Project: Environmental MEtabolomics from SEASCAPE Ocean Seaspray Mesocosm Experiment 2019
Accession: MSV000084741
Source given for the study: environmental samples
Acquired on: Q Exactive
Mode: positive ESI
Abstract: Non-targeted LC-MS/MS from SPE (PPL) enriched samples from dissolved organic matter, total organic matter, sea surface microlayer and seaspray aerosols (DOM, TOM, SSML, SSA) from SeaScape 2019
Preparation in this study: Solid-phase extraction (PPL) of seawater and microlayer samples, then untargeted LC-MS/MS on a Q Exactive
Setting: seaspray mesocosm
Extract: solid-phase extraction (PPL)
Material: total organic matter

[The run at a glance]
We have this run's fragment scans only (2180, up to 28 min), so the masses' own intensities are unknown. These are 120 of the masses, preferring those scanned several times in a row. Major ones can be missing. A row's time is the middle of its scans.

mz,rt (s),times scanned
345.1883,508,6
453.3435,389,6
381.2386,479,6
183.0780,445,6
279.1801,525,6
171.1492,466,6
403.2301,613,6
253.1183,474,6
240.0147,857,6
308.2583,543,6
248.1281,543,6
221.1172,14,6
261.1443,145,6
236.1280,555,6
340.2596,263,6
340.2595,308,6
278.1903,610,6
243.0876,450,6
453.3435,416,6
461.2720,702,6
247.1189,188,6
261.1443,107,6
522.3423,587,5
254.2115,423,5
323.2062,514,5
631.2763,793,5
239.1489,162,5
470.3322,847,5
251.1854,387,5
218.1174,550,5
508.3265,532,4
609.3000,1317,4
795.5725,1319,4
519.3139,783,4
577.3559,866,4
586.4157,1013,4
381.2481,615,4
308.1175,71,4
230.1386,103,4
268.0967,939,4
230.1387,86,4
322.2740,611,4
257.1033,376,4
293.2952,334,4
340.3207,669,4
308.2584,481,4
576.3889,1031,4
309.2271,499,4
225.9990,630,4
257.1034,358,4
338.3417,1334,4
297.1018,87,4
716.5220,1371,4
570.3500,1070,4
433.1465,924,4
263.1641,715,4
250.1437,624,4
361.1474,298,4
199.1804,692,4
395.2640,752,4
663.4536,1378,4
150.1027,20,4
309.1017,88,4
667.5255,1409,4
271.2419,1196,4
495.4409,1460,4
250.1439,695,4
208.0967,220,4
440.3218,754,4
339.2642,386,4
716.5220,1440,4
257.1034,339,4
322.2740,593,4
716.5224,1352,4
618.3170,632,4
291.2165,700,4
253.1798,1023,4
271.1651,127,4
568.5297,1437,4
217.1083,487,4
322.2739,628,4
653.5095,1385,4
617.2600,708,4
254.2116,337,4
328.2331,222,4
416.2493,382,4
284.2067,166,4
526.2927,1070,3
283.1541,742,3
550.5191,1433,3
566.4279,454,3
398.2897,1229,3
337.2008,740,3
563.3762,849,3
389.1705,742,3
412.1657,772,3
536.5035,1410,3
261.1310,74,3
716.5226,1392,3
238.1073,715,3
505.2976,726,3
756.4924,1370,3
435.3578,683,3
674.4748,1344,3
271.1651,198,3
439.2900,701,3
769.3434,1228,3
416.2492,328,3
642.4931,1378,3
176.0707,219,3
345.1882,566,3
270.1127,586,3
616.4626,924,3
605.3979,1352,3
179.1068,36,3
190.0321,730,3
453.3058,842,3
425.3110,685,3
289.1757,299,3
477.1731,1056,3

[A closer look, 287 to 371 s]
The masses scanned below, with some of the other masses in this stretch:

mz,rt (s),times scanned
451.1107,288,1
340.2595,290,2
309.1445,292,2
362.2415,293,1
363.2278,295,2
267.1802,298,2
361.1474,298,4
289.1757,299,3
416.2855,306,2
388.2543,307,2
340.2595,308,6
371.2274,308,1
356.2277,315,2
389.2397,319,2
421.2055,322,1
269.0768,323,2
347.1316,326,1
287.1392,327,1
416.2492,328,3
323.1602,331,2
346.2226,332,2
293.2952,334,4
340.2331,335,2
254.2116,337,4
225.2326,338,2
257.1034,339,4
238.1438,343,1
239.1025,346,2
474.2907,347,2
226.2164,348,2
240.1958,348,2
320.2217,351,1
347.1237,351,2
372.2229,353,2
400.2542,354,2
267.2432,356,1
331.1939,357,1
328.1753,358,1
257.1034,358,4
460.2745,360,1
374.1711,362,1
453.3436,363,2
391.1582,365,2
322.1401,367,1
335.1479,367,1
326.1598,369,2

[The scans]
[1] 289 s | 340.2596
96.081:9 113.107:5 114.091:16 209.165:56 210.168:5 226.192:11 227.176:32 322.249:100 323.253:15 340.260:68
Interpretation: [M+H]+ of C18H33N3O3, probably O=C1CCCCCNC(=O)CCCCCNC(=O)CCCCCN1. Likely class: Lactams.
Peak assignments: m/z 96.081 C6H10N+; m/z 113.107 C6H13N2+; m/z 114.091 C6H12NO+; m/z 209.165 C12H21N2O+; m/z 226.192 C12H24N3O+; m/z 227.176 C12H23N2O2+; m/z 322.249 C18H32N3O2+; m/z 340.260 C18H34N3O3+ precursor
Possible structures for C18H33N3O3 [M+H]+ (probability): O=C1CCCCCNC(=O)CCCCCNC(=O)CCCCCN1 (0.75); none of these (0.25)

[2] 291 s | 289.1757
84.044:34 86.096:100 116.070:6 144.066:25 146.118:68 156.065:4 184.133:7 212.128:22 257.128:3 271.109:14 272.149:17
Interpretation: Likely formula C13H24N2O5 ([M+H]+, ion C13H25N2O5+). Likely class: Carboxylic acids and derivatives.
Peak assignments: m/z 84.044 C4H6NO+; m/z 86.096 C5H12N+; m/z 116.070 C5H10NO2+; m/z 144.066 C6H10NO3+; m/z 146.118 C7H16NO2+; m/z 184.133 C10H18NO2+; m/z 212.128 C11H18NO3+; m/z 272.149 C13H22NO5+
Possible structures for C13H24N2O5 [M+H]+ (probability): COC(=O)C(N)CCC(=O)NC(CC(C)C)C(=O)OC (in silico) (0.13); none of these (0.87)

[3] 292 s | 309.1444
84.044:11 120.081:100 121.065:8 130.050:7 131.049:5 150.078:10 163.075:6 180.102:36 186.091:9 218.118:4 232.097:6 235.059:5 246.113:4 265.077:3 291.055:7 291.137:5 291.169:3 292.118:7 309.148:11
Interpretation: Likely formula C15H20N2O5 ([M+H]+, ion C15H21N2O5+). Likely class: Carboxylic acids and derivatives.
Peak assignments: m/z 84.044 C4H6NO+; m/z 120.081 C8H10N+; m/z 121.065 C8H9O+; m/z 130.050 C5H8NO3+; m/z 131.049 C9H7O+; m/z 163.075 C10H11O2+; m/z 180.102 C10H14NO2+; m/z 186.091 C12H12NO+; m/z 232.097 C13H14NO3+; m/z 235.059 C12H11O5+; m/z 292.118 C15H18NO5+; m/z 309.148 C15H21N2O5+ precursor
Possible structures for C15H20N2O5 [M+H]+ (probability): COC(=O)C(Cc1ccccc1)NC(=O)CCC(N)C(=O)O (in silico) (0.23); none of these (0.77)

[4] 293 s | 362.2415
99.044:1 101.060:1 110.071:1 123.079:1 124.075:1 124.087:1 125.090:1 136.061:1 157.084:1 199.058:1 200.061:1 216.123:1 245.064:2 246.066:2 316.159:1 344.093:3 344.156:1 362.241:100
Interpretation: Appears at about the same time as scan 1, and the two masses fit one molecule, C18H33N3O3, as [M+H]+ there and [M+Na]+ here. The ion is then C18H33N3NaO3+.

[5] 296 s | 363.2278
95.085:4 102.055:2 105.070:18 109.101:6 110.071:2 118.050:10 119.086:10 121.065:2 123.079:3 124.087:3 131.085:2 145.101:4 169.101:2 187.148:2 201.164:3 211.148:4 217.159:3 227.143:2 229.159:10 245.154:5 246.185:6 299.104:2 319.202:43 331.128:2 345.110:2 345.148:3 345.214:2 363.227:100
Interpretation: Ion formula probably C20H31N2O4+.
Peak assignments: m/z 95.085 C7H11+; m/z 102.055 C4H8NO2+; m/z 105.070 C8H9+; m/z 109.101 C8H13+; m/z 118.050 C4H8NO3+; m/z 119.086 C9H11+; m/z 121.065 C8H9O+; m/z 145.101 C11H13+; m/z 169.101 C13H13+; m/z 187.148 C14H19+; m/z 201.164 C15H21+; m/z 211.148 C16H19+; m/z 217.159 C15H21O+; m/z 227.143 C16H19O+; m/z 229.159 C16H21O+; m/z 245.154 C16H21O2+; m/z 246.185 C16H24NO+; m/z 319.202 C18H27N2O3+; m/z 363.227 C20H31N2O4+ precursor

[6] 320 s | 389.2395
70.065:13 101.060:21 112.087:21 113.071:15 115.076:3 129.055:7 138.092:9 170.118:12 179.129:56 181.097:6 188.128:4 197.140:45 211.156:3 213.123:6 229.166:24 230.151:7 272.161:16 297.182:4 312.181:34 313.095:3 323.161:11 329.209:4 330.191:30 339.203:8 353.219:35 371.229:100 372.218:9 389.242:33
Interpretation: Likely formula C17H32N4O6 ([M+H]+, ion C17H33N4O6+).
Peak assignments: m/z 70.065 C4H8N+; m/z 101.060 C5H9O2+; m/z 112.087 C5H10N3+; m/z 113.071 C5H9N2O+; m/z 129.055 C6H9O3+; m/z 138.092 C8H12NO+; m/z 170.118 C9H16NO2+; m/z 179.129 C9H15N4+; m/z 181.097 C9H13N2O2+; m/z 188.128 C9H18NO3+; m/z 197.140 C9H17N4O+; m/z 213.123 C10H17N2O3+; m/z 229.166 C10H21N4O2+; m/z 272.161 C12H22N3O4+; m/z 297.182 C15H25N2O4+; m/z 312.181 C16H26NO5+; m/z 330.191 C16H28NO6+; m/z 339.203 C16H27N4O4+; m/z 353.219 C17H29N4O4+; m/z 371.229 C17H31N4O5+; m/z 389.242 C17H33N4O6+ precursor

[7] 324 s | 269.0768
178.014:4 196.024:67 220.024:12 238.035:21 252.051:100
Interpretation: Ion formula probably C11H13N2O6+.
Peak assignments: m/z 196.024 C8H6NO5+; m/z 220.024 C10H6NO5+; m/z 238.035 C10H8NO6+; m/z 252.051 C11H10NO6+

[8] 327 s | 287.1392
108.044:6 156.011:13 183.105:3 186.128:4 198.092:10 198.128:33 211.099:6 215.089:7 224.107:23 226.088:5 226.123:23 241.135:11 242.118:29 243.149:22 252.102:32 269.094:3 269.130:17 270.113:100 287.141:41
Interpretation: Likely formula C16H18N2O3 ([M+H]+, ion C16H19N2O3+).
Peak assignments: m/z 108.044 C6H6NO+; m/z 186.128 C13H16N+; m/z 198.092 C13H12NO+; m/z 198.128 C14H16N+; m/z 224.107 C15H14NO+; m/z 226.123 C15H16NO+; m/z 242.118 C15H16NO2+; m/z 243.149 C15H19N2O+; m/z 252.102 C16H14NO2+; m/z 270.113 C16H16NO3+; m/z 287.141 C16H19N2O3+ precursor

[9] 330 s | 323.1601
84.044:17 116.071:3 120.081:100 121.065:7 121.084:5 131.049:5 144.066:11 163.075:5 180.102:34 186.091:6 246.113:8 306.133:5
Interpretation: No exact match. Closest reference: 3-amino-4-((1-methoxy-1-oxo-3-phenylpropan-2-yl)amino)-2-oxobutanoic acid pentanoyl chloride, CCCCC(=O)NC(CNC(Cc1ccccc1)C(=O)OC)C(=O)C(=O)O ([M+H]+ 379.1864), shifted by -56.0262 (-C3H4O). Ion C16H23N2O5+, neutral C16H22N2O5. Treat the relationship as a lead only.
Peak assignments: m/z 116.071 C5H10NO2+; m/z 120.081 C8H10N+; m/z 121.065 C8H9O+; m/z 131.049 C9H7O+; m/z 144.066 C6H10NO3+; m/z 163.075 C10H11O2+; m/z 180.102 C10H14NO2+

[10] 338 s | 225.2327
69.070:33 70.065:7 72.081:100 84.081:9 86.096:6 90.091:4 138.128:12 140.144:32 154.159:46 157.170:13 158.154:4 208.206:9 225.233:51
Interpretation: Ion formula C14H29N2+; adduct and structure open. Likely class: Organonitrogen compounds.
Peak assignments: m/z 69.070 C5H9+; m/z 70.065 C4H8N+; m/z 72.081 C4H10N+; m/z 84.081 C5H10N+; m/z 86.096 C5H12N+; m/z 138.128 C9H16N+; m/z 140.144 C9H18N+; m/z 154.159 C10H20N+; m/z 157.170 C9H21N2+; m/z 208.206 C14H26N+; m/z 225.233 C14H29N2+ precursor

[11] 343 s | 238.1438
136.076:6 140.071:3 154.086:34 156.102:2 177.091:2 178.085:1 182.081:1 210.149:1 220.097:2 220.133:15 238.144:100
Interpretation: Likely formula C13H19NO3 ([M+H]+, ion C13H20NO3+).
Peak assignments: m/z 136.076 C8H10NO+; m/z 140.071 C7H10NO2+; m/z 154.086 C8H12NO2+; m/z 156.102 C8H14NO2+; m/z 177.091 C11H13O2+; m/z 182.081 C9H12NO3+; m/z 220.133 C13H18NO2+; m/z 238.144 C13H20NO3+ precursor

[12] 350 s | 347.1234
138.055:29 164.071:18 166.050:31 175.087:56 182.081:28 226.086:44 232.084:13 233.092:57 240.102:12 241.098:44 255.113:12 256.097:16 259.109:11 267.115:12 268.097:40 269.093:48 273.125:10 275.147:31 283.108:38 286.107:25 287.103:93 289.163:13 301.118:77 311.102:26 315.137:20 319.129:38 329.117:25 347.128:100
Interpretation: Likely formula C17H18N2O6 ([M+H]+, ion C17H19N2O6+).
Peak assignments: m/z 138.055 C7H8NO2+; m/z 164.071 C9H10NO2+; m/z 166.050 C8H8NO3+; m/z 175.087 C10H11N2O+; m/z 182.081 C9H12NO3+; m/z 226.086 C14H12NO2+; m/z 232.084 C12H12N2O3+•; m/z 233.092 C12H13N2O3+; m/z 240.102 C15H14NO2+; m/z 241.098 C14H13N2O2+; m/z 255.113 C15H15N2O2+; m/z 256.097 C15H14NO3+; m/z 268.097 C16H14NO3+; m/z 269.093 C15H13N2O3+; m/z 283.108 C16H15N2O3+; m/z 286.107 C16H16NO4+; m/z 287.103 C15H15N2O4+; m/z 301.118 C16H17N2O4+; m/z 311.102 C17H15N2O4+; m/z 319.129 C16H19N2O5+

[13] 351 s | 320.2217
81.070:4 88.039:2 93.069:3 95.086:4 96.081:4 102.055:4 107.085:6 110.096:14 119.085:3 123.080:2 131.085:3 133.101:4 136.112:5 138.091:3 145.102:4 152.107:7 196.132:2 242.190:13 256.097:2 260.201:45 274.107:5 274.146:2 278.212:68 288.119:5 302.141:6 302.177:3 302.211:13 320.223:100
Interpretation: Ion formula C19H30NO3+; adduct and structure open.
Peak assignments: m/z 81.070 C6H9+; m/z 93.069 C7H9+; m/z 95.086 C7H11+; m/z 96.081 C6H10N+; m/z 102.055 C4H8NO2+; m/z 107.085 C8H11+; m/z 110.096 C7H12N+; m/z 131.085 C10H11+; m/z 133.101 C10H13+; m/z 136.112 C9H14N+; m/z 138.091 C8H12NO+; m/z 145.102 C11H13+; m/z 152.107 C9H14NO+; m/z 242.190 C17H24N+; m/z 260.201 C17H26NO+; m/z 278.212 C17H28NO2+; m/z 302.211 C19H28NO2+; m/z 320.223 C19H30NO3+ precursor

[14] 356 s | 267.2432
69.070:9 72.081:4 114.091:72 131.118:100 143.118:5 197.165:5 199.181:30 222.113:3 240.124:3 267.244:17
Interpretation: Likely formula C16H30N2O ([M+H]+, ion C16H31N2O+).
Peak assignments: m/z 69.070 C5H9+; m/z 114.091 C6H12NO+; m/z 131.118 C6H15N2O+; m/z 143.118 C7H15N2O+; m/z 197.165 C11H21N2O+; m/z 199.181 C11H23N2O+; m/z 267.244 C16H31N2O+ precursor

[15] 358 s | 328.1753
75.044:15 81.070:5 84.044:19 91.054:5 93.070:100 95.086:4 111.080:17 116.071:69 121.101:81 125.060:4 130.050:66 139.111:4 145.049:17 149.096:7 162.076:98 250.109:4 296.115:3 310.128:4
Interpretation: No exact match. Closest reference: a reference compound, CC(=CCNC(CCC(=O)O)C(=O)O)CCC=C(C)C(=O)O ([M+H]+ 314.1598), shifted by +14.0157 (+CH2). So [M+H]+ of C16H25NO6. Probably one more CH2 (methylated form or homolog); the site is not known.
Peak assignments: m/z 75.044 C3H7O2+; m/z 81.070 C6H9+; m/z 84.044 C4H6NO+; m/z 91.054 C7H7+; m/z 93.070 C7H9+; m/z 95.086 C7H11+; m/z 111.080 C7H11O+; m/z 116.071 C5H10NO2+; m/z 121.101 C9H13+; m/z 125.060 C7H9O2+; m/z 130.050 C5H8NO3+; m/z 139.111 C9H15O+; m/z 149.096 C10H13O+; m/z 162.076 C6H12NO4+

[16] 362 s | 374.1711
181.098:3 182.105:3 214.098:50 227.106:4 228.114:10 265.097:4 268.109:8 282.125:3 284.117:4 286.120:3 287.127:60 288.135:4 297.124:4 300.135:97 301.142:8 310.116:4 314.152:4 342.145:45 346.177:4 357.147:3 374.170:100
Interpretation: Likely formula C19H23N3O5 ([M+H]+, ion C19H24N3O5+).
Peak assignments: m/z 214.098 C12H12N3O+; m/z 227.106 C15H15O2+; m/z 228.114 C13H14N3O+; m/z 265.097 C16H13N2O2+; m/z 287.127 C15H17N3O3+•; m/z 288.135 C15H18N3O3+; m/z 300.135 C16H18N3O3+; m/z 342.145 C18H20N3O4+; m/z 346.177 C18H24N3O4+; m/z 374.170 C19H24N3O5+ precursor

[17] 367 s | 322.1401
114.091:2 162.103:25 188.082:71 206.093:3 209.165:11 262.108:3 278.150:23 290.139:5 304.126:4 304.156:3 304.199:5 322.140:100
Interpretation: Ion formula probably C15H20N3O5+. A better scan would help confirm this.
Peak assignments: m/z 162.103 C9H12N3+; m/z 188.082 C10H10N3O+; m/z 278.150 C14H20N3O3+; m/z 322.140 C15H20N3O5+ precursor

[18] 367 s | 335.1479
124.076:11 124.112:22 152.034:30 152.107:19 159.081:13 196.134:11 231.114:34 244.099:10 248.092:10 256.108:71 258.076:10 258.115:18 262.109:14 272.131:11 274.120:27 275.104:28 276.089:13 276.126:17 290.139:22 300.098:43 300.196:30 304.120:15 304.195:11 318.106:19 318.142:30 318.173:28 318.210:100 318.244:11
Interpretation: Fragments with one fitting formula: 152.107 C9H14NO+, 124.112 C8H14N+, 124.076 C7H10NO+.

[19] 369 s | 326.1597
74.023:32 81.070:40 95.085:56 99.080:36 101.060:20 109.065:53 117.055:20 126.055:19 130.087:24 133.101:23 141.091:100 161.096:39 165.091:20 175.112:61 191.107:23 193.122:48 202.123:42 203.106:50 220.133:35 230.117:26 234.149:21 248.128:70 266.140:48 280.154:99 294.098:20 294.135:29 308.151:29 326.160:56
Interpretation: Likely formula C16H23NO6 ([M+H]+, ion C16H24NO6+). Likely class: Carboxylic acids and derivatives.
Peak assignments: m/z 74.023 C2H4NO2+; m/z 81.070 C6H9+; m/z 95.085 C7H11+; m/z 99.080 C6H11O+; m/z 101.060 C5H9O2+; m/z 109.065 C7H9O+; m/z 117.055 C5H9O3+; m/z 126.055 C6H8NO2+; m/z 130.087 C6H12NO2+; m/z 133.101 C10H13+; m/z 141.091 C8H13O2+; m/z 161.096 C11H13O+; m/z 165.091 C10H13O2+; m/z 175.112 C12H15O+; m/z 191.107 C12H15O2+; m/z 193.122 C12H17O2+; m/z 202.123 C13H16NO+; m/z 203.106 C13H15O2+; m/z 220.133 C13H18NO2+; m/z 230.117 C14H16NO2+; m/z 234.149 C14H20NO2+; m/z 248.128 C14H18NO3+; m/z 280.154 C15H22NO4+; m/z 326.160 C16H24NO6+ precursor
Possible structures for C16H23NO6 [M+H]+ (probability): COC(=O)C(C)C=CC=C(C)C1CNC(C(=O)O)C1CC(=O)O (in silico) (0.08); CC(=CC=CC(C)(C)C(=O)O)C1CNC(C(=O)O)C1CC(=O)O (0.04); COC(=O)C1NCC(C(C)=CC=CC(C)C(=O)O)C1CC(=O)O (in silico) (0.03); COC(=O)CC1C(C(C)=CC=CC(C)C(=O)O)CNC1C(=O)O (in silico) (0.03); none of these (0.82)

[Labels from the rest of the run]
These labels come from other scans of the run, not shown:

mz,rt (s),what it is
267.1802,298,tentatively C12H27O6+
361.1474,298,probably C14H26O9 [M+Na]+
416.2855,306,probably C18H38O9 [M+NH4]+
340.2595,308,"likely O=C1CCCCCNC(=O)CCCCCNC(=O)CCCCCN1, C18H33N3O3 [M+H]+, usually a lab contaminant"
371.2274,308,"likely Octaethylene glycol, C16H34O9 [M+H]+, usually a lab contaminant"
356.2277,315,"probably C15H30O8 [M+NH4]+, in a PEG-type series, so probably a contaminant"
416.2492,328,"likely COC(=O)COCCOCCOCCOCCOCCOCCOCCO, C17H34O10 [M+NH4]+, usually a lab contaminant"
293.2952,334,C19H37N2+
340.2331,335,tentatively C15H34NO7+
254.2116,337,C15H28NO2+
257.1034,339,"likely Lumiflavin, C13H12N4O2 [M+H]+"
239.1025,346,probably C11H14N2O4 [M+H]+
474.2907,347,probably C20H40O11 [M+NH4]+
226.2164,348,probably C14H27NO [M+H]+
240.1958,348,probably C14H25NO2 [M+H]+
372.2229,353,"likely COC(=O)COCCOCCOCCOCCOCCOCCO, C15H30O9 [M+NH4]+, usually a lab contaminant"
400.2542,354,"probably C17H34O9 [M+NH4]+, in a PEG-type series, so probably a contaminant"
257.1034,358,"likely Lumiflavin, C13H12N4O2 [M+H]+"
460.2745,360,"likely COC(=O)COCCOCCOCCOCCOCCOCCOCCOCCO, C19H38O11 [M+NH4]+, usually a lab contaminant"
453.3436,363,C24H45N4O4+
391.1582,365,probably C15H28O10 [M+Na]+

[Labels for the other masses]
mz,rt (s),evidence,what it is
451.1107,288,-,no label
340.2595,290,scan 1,"likely O=C1CCCCCNC(=O)CCCCCNC(=O)CCCCCN1, C18H33N3O3 [M+H]+, usually a lab contaminant"
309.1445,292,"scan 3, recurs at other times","probably C15H20N2O5 [M+H]+ (perhaps background, or a peak's tail)"
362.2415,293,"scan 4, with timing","probably [M+Na]+ of the molecule that gives 340.2595 (likely O=C1CCCCCNC(=O)CCCCCNC(=O)CCCCCN1), usually a lab contaminant"
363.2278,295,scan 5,tentatively C20H31N2O4+
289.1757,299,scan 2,probably C13H24N2O5 [M+H]+
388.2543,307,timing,"probably [M+NH4]+ of the molecule that gives 371.2274 (likely Octaethylene glycol), usually a lab contaminant"
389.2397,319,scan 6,probably C17H32N4O6 [M+H]+
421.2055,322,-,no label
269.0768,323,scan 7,tentatively C11H13N2O6+
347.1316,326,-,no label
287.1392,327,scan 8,probably C16H18N2O3 [M+H]+
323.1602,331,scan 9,probably C16H22N2O5 [M+H]+
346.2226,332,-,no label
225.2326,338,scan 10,C14H29N2+
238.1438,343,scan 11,probably C13H19NO3 [M+H]+
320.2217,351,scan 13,C19H30NO3+
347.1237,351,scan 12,probably C17H18N2O6 [M+H]+
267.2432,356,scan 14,probably C16H30N2O [M+H]+
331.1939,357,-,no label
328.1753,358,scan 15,probably C16H25NO6 [M+H]+
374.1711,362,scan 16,probably C19H23N3O5 [M+H]+
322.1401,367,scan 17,tentatively C15H20N3O5+
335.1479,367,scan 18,no label
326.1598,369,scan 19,probably C16H23NO6 [M+H]+

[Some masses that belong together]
- At 290 s, 2 masses probably come from one molecule, likely O=C1CCCCCNC(=O)CCCCCNC(=O)CCCCCN1 (C18H33N3O3), usually a lab contaminant: 340.2595 [M+H]+ and 362.2415 [M+Na]+.
- At 308 s, 2 masses probably come from one molecule, likely Octaethylene glycol (C16H34O9), usually a lab contaminant: 371.2274 [M+H]+ and 388.2543 [M+NH4]+.